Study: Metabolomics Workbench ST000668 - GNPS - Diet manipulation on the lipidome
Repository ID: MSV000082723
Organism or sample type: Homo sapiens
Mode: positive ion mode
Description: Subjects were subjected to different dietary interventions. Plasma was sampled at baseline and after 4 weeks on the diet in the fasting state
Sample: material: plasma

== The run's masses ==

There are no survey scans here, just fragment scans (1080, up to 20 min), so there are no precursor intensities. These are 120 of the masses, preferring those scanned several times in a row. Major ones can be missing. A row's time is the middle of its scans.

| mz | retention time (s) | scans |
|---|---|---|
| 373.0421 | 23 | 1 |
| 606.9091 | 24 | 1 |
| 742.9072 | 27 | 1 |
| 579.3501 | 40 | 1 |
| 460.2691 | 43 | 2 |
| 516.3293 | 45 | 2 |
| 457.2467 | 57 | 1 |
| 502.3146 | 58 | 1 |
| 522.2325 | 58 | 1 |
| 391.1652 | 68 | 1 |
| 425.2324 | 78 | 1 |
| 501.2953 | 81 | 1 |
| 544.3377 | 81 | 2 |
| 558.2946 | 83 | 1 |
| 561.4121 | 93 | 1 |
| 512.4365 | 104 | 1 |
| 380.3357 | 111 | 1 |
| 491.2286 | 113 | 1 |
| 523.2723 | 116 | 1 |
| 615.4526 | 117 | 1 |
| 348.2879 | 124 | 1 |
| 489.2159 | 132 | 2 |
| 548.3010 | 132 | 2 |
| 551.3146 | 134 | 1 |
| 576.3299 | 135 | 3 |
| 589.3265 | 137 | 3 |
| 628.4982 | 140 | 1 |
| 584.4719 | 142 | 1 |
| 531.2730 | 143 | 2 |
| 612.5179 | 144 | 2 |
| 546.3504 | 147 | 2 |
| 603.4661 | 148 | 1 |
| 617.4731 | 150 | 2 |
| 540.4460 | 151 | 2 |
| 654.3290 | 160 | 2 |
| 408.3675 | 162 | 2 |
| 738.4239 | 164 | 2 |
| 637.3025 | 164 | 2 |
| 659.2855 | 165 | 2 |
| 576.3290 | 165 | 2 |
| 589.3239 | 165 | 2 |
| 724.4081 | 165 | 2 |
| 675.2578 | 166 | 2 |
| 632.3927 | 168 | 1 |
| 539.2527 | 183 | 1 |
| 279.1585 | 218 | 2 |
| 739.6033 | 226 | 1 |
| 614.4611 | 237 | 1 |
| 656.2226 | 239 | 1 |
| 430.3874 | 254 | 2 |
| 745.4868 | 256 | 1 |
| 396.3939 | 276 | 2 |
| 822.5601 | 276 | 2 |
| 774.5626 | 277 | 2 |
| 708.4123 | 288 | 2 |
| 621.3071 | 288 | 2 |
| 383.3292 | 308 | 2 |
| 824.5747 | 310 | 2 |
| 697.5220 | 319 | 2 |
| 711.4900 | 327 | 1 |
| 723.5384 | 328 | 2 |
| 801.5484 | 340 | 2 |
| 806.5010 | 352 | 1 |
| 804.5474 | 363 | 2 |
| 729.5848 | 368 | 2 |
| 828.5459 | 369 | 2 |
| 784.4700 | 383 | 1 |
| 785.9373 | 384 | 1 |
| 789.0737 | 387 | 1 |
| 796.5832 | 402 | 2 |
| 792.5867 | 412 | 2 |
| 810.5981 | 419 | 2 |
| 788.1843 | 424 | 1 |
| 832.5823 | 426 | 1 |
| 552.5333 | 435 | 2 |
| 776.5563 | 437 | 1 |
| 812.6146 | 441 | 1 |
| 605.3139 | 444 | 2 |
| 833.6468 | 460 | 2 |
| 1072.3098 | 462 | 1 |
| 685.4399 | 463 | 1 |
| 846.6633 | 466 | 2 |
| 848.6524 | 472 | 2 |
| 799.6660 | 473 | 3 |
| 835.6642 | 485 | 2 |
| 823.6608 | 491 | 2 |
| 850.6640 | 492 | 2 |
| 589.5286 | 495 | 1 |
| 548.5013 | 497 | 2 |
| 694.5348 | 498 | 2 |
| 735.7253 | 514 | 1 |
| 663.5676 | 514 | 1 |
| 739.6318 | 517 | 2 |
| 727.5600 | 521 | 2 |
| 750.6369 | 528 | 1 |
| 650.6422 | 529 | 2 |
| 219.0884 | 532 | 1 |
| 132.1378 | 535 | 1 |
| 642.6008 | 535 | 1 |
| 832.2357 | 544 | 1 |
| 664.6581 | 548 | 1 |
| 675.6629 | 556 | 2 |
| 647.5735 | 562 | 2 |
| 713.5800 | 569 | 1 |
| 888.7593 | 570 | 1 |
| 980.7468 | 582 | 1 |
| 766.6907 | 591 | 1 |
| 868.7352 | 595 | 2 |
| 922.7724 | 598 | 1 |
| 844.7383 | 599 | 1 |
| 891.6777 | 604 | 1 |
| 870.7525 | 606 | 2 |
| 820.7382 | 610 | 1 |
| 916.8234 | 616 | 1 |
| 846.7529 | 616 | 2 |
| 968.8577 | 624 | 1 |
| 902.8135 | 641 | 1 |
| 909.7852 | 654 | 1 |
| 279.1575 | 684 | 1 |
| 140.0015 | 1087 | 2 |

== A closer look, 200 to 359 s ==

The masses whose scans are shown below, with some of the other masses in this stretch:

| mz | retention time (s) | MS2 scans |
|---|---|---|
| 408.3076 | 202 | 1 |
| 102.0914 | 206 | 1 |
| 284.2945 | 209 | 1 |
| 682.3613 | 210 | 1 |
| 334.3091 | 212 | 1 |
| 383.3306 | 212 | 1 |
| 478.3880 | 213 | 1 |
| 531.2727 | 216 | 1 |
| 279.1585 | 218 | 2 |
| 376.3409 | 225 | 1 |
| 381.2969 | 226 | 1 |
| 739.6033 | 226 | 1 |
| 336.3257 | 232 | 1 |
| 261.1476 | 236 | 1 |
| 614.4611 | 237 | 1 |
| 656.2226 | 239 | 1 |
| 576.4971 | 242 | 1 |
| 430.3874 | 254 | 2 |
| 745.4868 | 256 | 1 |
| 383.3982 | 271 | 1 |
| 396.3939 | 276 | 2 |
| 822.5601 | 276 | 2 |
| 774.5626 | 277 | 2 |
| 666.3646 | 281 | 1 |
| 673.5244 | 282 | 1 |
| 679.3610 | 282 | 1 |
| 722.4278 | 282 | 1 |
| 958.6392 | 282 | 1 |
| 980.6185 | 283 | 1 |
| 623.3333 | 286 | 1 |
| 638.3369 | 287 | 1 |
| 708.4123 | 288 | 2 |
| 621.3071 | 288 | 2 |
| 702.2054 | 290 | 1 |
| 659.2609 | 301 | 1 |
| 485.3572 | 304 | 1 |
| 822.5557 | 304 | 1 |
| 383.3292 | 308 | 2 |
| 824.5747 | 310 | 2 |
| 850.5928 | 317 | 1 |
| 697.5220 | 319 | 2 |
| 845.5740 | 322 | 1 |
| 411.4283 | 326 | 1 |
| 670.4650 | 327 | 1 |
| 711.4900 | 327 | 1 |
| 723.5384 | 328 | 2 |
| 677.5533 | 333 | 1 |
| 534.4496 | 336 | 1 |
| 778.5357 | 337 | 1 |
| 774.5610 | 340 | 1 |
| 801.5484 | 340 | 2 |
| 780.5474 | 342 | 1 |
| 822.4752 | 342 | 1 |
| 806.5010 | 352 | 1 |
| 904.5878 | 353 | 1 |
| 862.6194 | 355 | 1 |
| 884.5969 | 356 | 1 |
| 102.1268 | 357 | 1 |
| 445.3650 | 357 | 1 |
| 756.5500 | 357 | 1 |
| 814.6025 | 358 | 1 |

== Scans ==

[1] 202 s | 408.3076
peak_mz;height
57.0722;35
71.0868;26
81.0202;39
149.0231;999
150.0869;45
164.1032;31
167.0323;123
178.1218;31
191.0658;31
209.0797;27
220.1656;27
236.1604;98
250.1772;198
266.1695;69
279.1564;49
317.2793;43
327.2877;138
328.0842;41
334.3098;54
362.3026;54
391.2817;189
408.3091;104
C24H42NO4+; most likely C24H38O4 as [M+NH4]+. No structure assigned. Confidence 0.83. Likely class: Benzene and substituted derivatives.
Peak formulas, by exact mass:
m/z 149.0231 C8H5O3+
m/z 167.0323 C8H7O4+
m/z 279.1564 C16H23O4+
m/z 327.2877 C20H39O3+
m/z 334.3098 C22H40NO+
m/z 362.3026 C23H40NO2+
m/z 391.2817 C24H39O4+
m/z 408.3091 C24H42NO4+ (precursor)

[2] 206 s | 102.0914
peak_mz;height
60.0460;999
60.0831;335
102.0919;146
Best ion formula, uncertain: C5H12NO+. Some main peaks are unassigned, so the spectrum may be mixed.

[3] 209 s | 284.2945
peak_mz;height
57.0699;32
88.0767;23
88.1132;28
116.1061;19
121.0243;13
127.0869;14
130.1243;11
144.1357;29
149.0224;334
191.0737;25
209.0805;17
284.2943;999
Best ion formula, uncertain: C18H38NO+.

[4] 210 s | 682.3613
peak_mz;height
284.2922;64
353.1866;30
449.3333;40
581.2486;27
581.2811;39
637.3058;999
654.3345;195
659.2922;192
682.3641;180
Mass differences fit C2H4 to 654.3345, C2H7N to 637.3058. No formula scored well. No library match.

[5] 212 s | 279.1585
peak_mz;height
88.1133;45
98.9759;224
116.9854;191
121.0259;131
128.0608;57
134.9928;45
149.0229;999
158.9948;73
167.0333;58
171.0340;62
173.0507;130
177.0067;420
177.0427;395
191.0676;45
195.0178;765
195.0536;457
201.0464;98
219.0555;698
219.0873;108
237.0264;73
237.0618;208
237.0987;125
C16H23O4+; most likely C16H22O4 as [M+H]+. No structure assigned. Some main peaks are unassigned, so the spectrum may be mixed.

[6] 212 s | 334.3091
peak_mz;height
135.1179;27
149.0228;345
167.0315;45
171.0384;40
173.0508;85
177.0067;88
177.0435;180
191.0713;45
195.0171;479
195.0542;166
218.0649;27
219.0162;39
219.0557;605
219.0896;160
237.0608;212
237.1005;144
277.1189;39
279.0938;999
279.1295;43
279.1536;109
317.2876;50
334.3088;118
Best ion formula, uncertain: C22H40NO+. A better scan would help confirm this. Some main peaks are unassigned, so the spectrum may be mixed.

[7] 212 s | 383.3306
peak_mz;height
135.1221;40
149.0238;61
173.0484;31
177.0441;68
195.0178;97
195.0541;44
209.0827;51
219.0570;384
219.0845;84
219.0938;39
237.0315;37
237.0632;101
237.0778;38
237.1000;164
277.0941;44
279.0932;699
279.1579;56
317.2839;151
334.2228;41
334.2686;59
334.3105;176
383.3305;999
Best ion formula, uncertain: C27H43O+. This spectrum alone may not be enough to confirm it. Some main peaks are unassigned, so the spectrum may be mixed.

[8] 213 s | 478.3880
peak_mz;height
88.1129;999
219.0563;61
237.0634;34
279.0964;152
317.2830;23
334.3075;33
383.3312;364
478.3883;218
Best ion formula, uncertain: C29H52NO4+. A better scan would help confirm this. Confidence 0.81.
Peak formulas, by exact mass:
m/z 88.1129 C5H14N+
m/z 383.3312 C27H43O+
m/z 478.3883 C29H52NO4+ (precursor)

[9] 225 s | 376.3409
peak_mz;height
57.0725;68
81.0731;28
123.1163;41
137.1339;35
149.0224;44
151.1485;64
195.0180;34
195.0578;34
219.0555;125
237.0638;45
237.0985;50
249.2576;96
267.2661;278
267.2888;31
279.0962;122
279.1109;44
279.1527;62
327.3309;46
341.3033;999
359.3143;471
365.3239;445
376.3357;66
Best ion formula, uncertain: C21H46NO4+. Another ion of the same compound would help confirm this. Confidence 0.77.
Peak formulas, by exact mass:
m/z 123.1163 C9H15+
m/z 151.1485 C11H19+
m/z 249.2576 C18H33+
m/z 267.2661 C18H35O+
m/z 341.3033 C21H41O3+
m/z 359.3143 C21H43O4+

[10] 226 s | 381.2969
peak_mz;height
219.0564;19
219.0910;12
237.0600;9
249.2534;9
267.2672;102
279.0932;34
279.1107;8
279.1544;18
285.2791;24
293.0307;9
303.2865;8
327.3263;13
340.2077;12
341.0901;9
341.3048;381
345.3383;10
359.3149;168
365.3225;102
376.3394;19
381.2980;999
Likely the lipid MG 18:0 (C21H42O4, [M+Na]+). Another ion of the same compound would help confirm this. Confidence 0.70.
Peak formulas, by exact mass:
m/z 267.2672 C18H35O+
m/z 285.2791 C18H37O2+
m/z 341.3048 C21H41O3+
m/z 381.2980 C21H42NaO4+ (precursor)

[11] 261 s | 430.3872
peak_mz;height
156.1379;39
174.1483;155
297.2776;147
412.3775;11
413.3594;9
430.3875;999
C25H52NO4+; most likely C25H51NO4 as [M+H]+. No structure assigned. Confidence 0.98. Likely class: Fatty Acyls.
Peak formulas, by exact mass:
m/z 156.1379 C9H18NO+
m/z 174.1483 C9H20NO2+
m/z 297.2776 C19H37O2+
m/z 412.3775 C25H50NO3+
m/z 413.3594 C25H49O4+
m/z 430.3875 C25H52NO4+ (precursor)
Chance of each structure for C25H51NO4 [M+H]+:
0.17 CCCCCCCCCCCCCCCC(=O)OC(C)CN(CC(C)O)CC(C)O (in silico)
0.83 something else

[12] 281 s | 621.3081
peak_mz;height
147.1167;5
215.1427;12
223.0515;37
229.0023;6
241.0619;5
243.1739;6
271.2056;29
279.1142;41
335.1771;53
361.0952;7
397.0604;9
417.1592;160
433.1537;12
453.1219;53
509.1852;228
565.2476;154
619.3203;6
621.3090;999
C33H51O7P2+; most likely C33H50O7P2 as [M+H]+. No structure assigned. Confidence 0.90.
Peak formulas, by exact mass:
m/z 215.1427 C15H19O+
m/z 223.0515 C11H12O3P+
m/z 271.2056 C19H27O+
m/z 397.0604 C17H19O7P2+
m/z 417.1592 C19H31O6P2+
m/z 433.1537 C19H31O7P2+
m/z 453.1219 C21H27O7P2+
m/z 509.1852 C25H35O7P2+
m/z 565.2476 C29H43O7P2+
m/z 621.3090 C33H51O7P2+ (precursor)

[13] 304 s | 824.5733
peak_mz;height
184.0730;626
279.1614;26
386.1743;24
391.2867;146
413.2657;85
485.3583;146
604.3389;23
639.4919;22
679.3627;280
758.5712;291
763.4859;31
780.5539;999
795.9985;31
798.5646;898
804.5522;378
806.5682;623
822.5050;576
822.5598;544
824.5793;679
C46H83NO9P+; most likely C46H82NO9P as [M+H]+. No structure assigned. Confidence 0.85.
Peak formulas, by exact mass:
m/z 184.0730 C5H15NO4P+
m/z 758.5712 C42H81NO8P+
m/z 780.5539 C44H79NO8P+
m/z 798.5646 C44H81NO9P+
m/z 806.5682 C46H81NO8P+
m/z 824.5793 C46H83NO9P+ (precursor)

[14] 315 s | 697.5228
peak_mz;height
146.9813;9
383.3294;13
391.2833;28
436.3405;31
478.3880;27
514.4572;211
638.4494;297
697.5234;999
[M+Na]+ of SM 32:1;O2, C37H75N2O6P. Confidence 0.94.
Peak formulas, by exact mass:
m/z 638.4494 C34H66NNaO6P+
m/z 697.5234 C37H75N2NaO6P+ (precursor)

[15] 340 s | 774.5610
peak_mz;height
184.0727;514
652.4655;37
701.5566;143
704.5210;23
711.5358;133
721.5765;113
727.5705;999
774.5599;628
Best ion formula, uncertain: C42H81NO9P+.

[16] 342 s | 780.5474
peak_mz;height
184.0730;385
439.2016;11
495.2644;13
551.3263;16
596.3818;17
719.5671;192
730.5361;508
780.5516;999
phosphatidylcholine; PC 36:5; C44H78NO8P; [M+H]+.
Peak formulas, by exact mass:
m/z 184.0730 C5H15NO4P+
m/z 730.5361 C40H77NO8P+
m/z 780.5516 C44H79NO8P+ (precursor)

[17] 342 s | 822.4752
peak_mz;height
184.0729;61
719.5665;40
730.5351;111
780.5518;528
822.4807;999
Best ion formula, uncertain: C48H69KN3O6+. Another ion of the same compound would help confirm this.

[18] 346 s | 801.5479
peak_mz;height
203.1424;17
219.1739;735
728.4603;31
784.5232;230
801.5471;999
[M+NH4]+ of C48H69N3O6; best candidate, uncertain: Irganox 3114, CC(C)(C)c1cc(Cn2c(=O)n(Cc3cc(C(C)(C)C)c(O)c(C(C)(C)C)c3)c(=O)n(Cc3cc(C(C)(C)C)c(O)c(C(C)(C)C)c3)c2=O)cc(C(C)(C)C)c1O. Confidence 0.66. Likely class: Benzene and substituted derivatives.
Peak formulas, by exact mass:
m/z 219.1739 C15H23O+
m/z 728.4603 C44H62N3O6+
m/z 784.5232 C48H70N3O6+
m/z 801.5471 C48H73N4O6+ (precursor)
Chance of each structure for C48H69N3O6 [M+NH4]+:
0.66 Irganox 3114, CC(C)(C)c1cc(Cn2c(=O)n(Cc3cc(C(C)(C)C)c(O)c(C(C)(C)C)c3)c(=O)n(Cc3cc(C(C)(C)C)c(O)c(C(C)(C)C)c3)c2=O)cc(C(C)(C)C)c1O
0.34 something else

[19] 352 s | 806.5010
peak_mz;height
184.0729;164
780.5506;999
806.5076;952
Best ion formula, uncertain: C48H69N3NaO6+. Another ion of the same compound would help confirm this.

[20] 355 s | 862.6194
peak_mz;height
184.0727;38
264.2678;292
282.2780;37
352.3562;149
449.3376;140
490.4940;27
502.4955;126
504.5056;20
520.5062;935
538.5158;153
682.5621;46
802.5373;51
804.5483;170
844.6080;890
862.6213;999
Level 3: C46H87NO13 | [M+H]+ | Hex2Cer 18:1;O2/16:0 or isomer.
Peak formulas, by exact mass:
m/z 264.2678 C18H34N+
m/z 282.2780 C18H36NO+
m/z 490.4940 C33H64NO+
m/z 502.4955 C34H64NO+
m/z 520.5062 C34H66NO2+
m/z 682.5621 C40H76NO7+
m/z 862.6213 C46H88NO13+ (precursor)

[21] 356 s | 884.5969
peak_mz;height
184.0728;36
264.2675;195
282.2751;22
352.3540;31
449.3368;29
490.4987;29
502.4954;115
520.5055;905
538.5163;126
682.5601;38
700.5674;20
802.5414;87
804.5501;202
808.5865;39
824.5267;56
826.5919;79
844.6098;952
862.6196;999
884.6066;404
Elutes with scan 20, and together they fit one molecule, C46H87NO13, as [M+H]+ there and [M+Na]+ here. So this ion is probably C46H87NNaO13+.
Peak formulas, by exact mass:
m/z 538.5163 C34H68NO3+
m/z 804.5501 C42H78NO13+
m/z 884.6066 C46H87NNaO13+ (precursor)

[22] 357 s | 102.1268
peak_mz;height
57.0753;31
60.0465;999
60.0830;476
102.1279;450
Best ion formula, uncertain: C6H16N+. Some main peaks are unassigned, so the spectrum may be mixed.

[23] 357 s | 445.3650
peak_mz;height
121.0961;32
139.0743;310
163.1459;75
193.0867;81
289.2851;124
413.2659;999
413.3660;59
The ion is C29H49O3+. A better scan would help confirm this. Some main peaks are unassigned, so the spectrum may be mixed.

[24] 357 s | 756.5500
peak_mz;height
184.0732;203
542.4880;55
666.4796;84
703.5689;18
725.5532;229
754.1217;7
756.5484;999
Fragments are those of a phosphatidylcholine. Mass fits PC 34:3, C42H78NO8P, as [M+H]+. Sum composition; the individual chains are not resolved.
Peak formulas, by exact mass:
m/z 184.0732 C5H15NO4P+
m/z 666.4796 C38H69NO6P+
m/z 756.5484 C42H79NO8P+ (precursor)

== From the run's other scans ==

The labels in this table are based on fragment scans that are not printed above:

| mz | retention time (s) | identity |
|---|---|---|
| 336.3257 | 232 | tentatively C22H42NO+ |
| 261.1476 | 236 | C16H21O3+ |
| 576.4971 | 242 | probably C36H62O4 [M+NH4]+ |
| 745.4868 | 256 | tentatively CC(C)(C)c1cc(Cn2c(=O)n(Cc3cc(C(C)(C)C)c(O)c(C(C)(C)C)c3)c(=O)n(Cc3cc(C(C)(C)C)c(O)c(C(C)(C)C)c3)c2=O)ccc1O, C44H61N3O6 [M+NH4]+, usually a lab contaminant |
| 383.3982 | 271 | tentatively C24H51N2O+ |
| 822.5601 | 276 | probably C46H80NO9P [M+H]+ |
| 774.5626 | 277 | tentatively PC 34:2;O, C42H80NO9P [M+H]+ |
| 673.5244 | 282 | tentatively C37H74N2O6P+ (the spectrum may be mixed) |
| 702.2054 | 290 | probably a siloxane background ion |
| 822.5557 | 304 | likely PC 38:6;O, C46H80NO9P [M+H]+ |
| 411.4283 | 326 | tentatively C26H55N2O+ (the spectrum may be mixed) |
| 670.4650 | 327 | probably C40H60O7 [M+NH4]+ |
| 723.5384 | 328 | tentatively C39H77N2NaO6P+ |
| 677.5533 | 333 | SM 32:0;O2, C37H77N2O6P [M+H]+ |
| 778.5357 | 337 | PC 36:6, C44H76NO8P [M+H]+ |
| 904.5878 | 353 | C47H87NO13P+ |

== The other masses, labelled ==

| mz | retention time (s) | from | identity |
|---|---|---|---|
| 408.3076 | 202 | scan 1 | probably C24H38O4 [M+NH4]+ |
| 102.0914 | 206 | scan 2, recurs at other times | tentatively C5H12NO+ (the spectrum may be mixed) (perhaps background, or a peak's tail) |
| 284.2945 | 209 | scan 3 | tentatively C18H38NO+ |
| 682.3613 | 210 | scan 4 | unknown |
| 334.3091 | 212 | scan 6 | tentatively C22H40NO+ (the spectrum may be mixed) |
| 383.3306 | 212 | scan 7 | tentatively C27H43O+ (the spectrum may be mixed) |
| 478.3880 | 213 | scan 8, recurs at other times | tentatively C29H52NO4+ (perhaps background, or a peak's tail) |
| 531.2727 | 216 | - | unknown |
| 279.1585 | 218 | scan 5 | probably C16H22O4 [M+H]+ (the spectrum may be mixed) |
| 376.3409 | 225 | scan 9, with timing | probably [M+NH4]+ of the molecule that gives 381.2969 (likely MG 18:0) |
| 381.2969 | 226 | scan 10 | likely MG 18:0, C21H42O4 [M+Na]+ |
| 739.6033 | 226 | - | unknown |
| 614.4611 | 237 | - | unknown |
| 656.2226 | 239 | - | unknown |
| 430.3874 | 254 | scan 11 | probably C25H51NO4 [M+H]+ |
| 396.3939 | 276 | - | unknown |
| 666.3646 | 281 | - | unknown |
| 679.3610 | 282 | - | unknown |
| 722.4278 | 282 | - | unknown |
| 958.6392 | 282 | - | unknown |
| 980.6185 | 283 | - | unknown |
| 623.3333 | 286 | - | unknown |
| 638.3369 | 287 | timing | probably [M+NH4]+ of the molecule that gives 621.3071 (C33H50O7P2) |
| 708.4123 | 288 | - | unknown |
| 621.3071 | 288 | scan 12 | probably C33H50O7P2 [M+H]+ |
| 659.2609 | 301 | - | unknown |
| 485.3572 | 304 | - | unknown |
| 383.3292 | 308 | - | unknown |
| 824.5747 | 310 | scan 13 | probably C46H82NO9P [M+H]+ |
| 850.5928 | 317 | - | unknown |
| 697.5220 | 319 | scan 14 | SM 32:1;O2, C37H75N2O6P [M+Na]+ |
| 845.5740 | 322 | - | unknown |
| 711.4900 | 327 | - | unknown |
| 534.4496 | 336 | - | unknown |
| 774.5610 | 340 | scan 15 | tentatively C42H81NO9P+ |
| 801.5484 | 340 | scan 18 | tentatively Irganox 3114, C48H69N3O6 [M+NH4]+, usually a lab contaminant |
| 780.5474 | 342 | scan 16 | PC 36:5, C44H78NO8P [M+H]+ |
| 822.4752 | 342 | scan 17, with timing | probably [M+K]+ of the molecule that gives 801.5484 (tentatively Irganox 3114), usually a lab contaminant |
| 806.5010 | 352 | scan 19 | tentatively C48H69N3NaO6+ |
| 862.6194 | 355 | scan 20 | tentatively Hex2Cer 18:1;O2/16:0 or an isomer, C46H87NO13 [M+H]+ |
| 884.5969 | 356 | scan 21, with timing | probably [M+Na]+ of the molecule that gives 862.6194 (tentatively Hex2Cer 18:1;O2/16:0 or an isomer) |
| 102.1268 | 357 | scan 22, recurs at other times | tentatively C6H16N+ (the spectrum may be mixed) (perhaps background, or a peak's tail) |
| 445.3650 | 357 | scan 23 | probably C29H49O3+ (the spectrum may be mixed) |
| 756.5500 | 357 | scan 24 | PC 34:3, C42H78NO8P [M+H]+ |
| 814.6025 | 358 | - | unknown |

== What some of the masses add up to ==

- At 226 s, 2 masses probably come from one molecule, likely MG 18:0 (C21H42O4): 381.2969 [M+Na]+ and 376.3409 [M+NH4]+.
- At 288 s, 2 masses probably come from one molecule, C33H50O7P2: 621.3071 [M+H]+ and 638.3369 [M+NH4]+.
- At 340 s, 2 masses probably come from one molecule, tentatively Irganox 3114 (C48H69N3O6), usually a lab contaminant: 801.5484 [M+NH4]+ and 822.4752 [M+K]+.
- At 355 s, 2 masses probably come from one molecule, tentatively Hex2Cer 18:1;O2/16:0 or an isomer (C46H87NO13): 862.6194 [M+H]+ and 884.5969 [M+Na]+.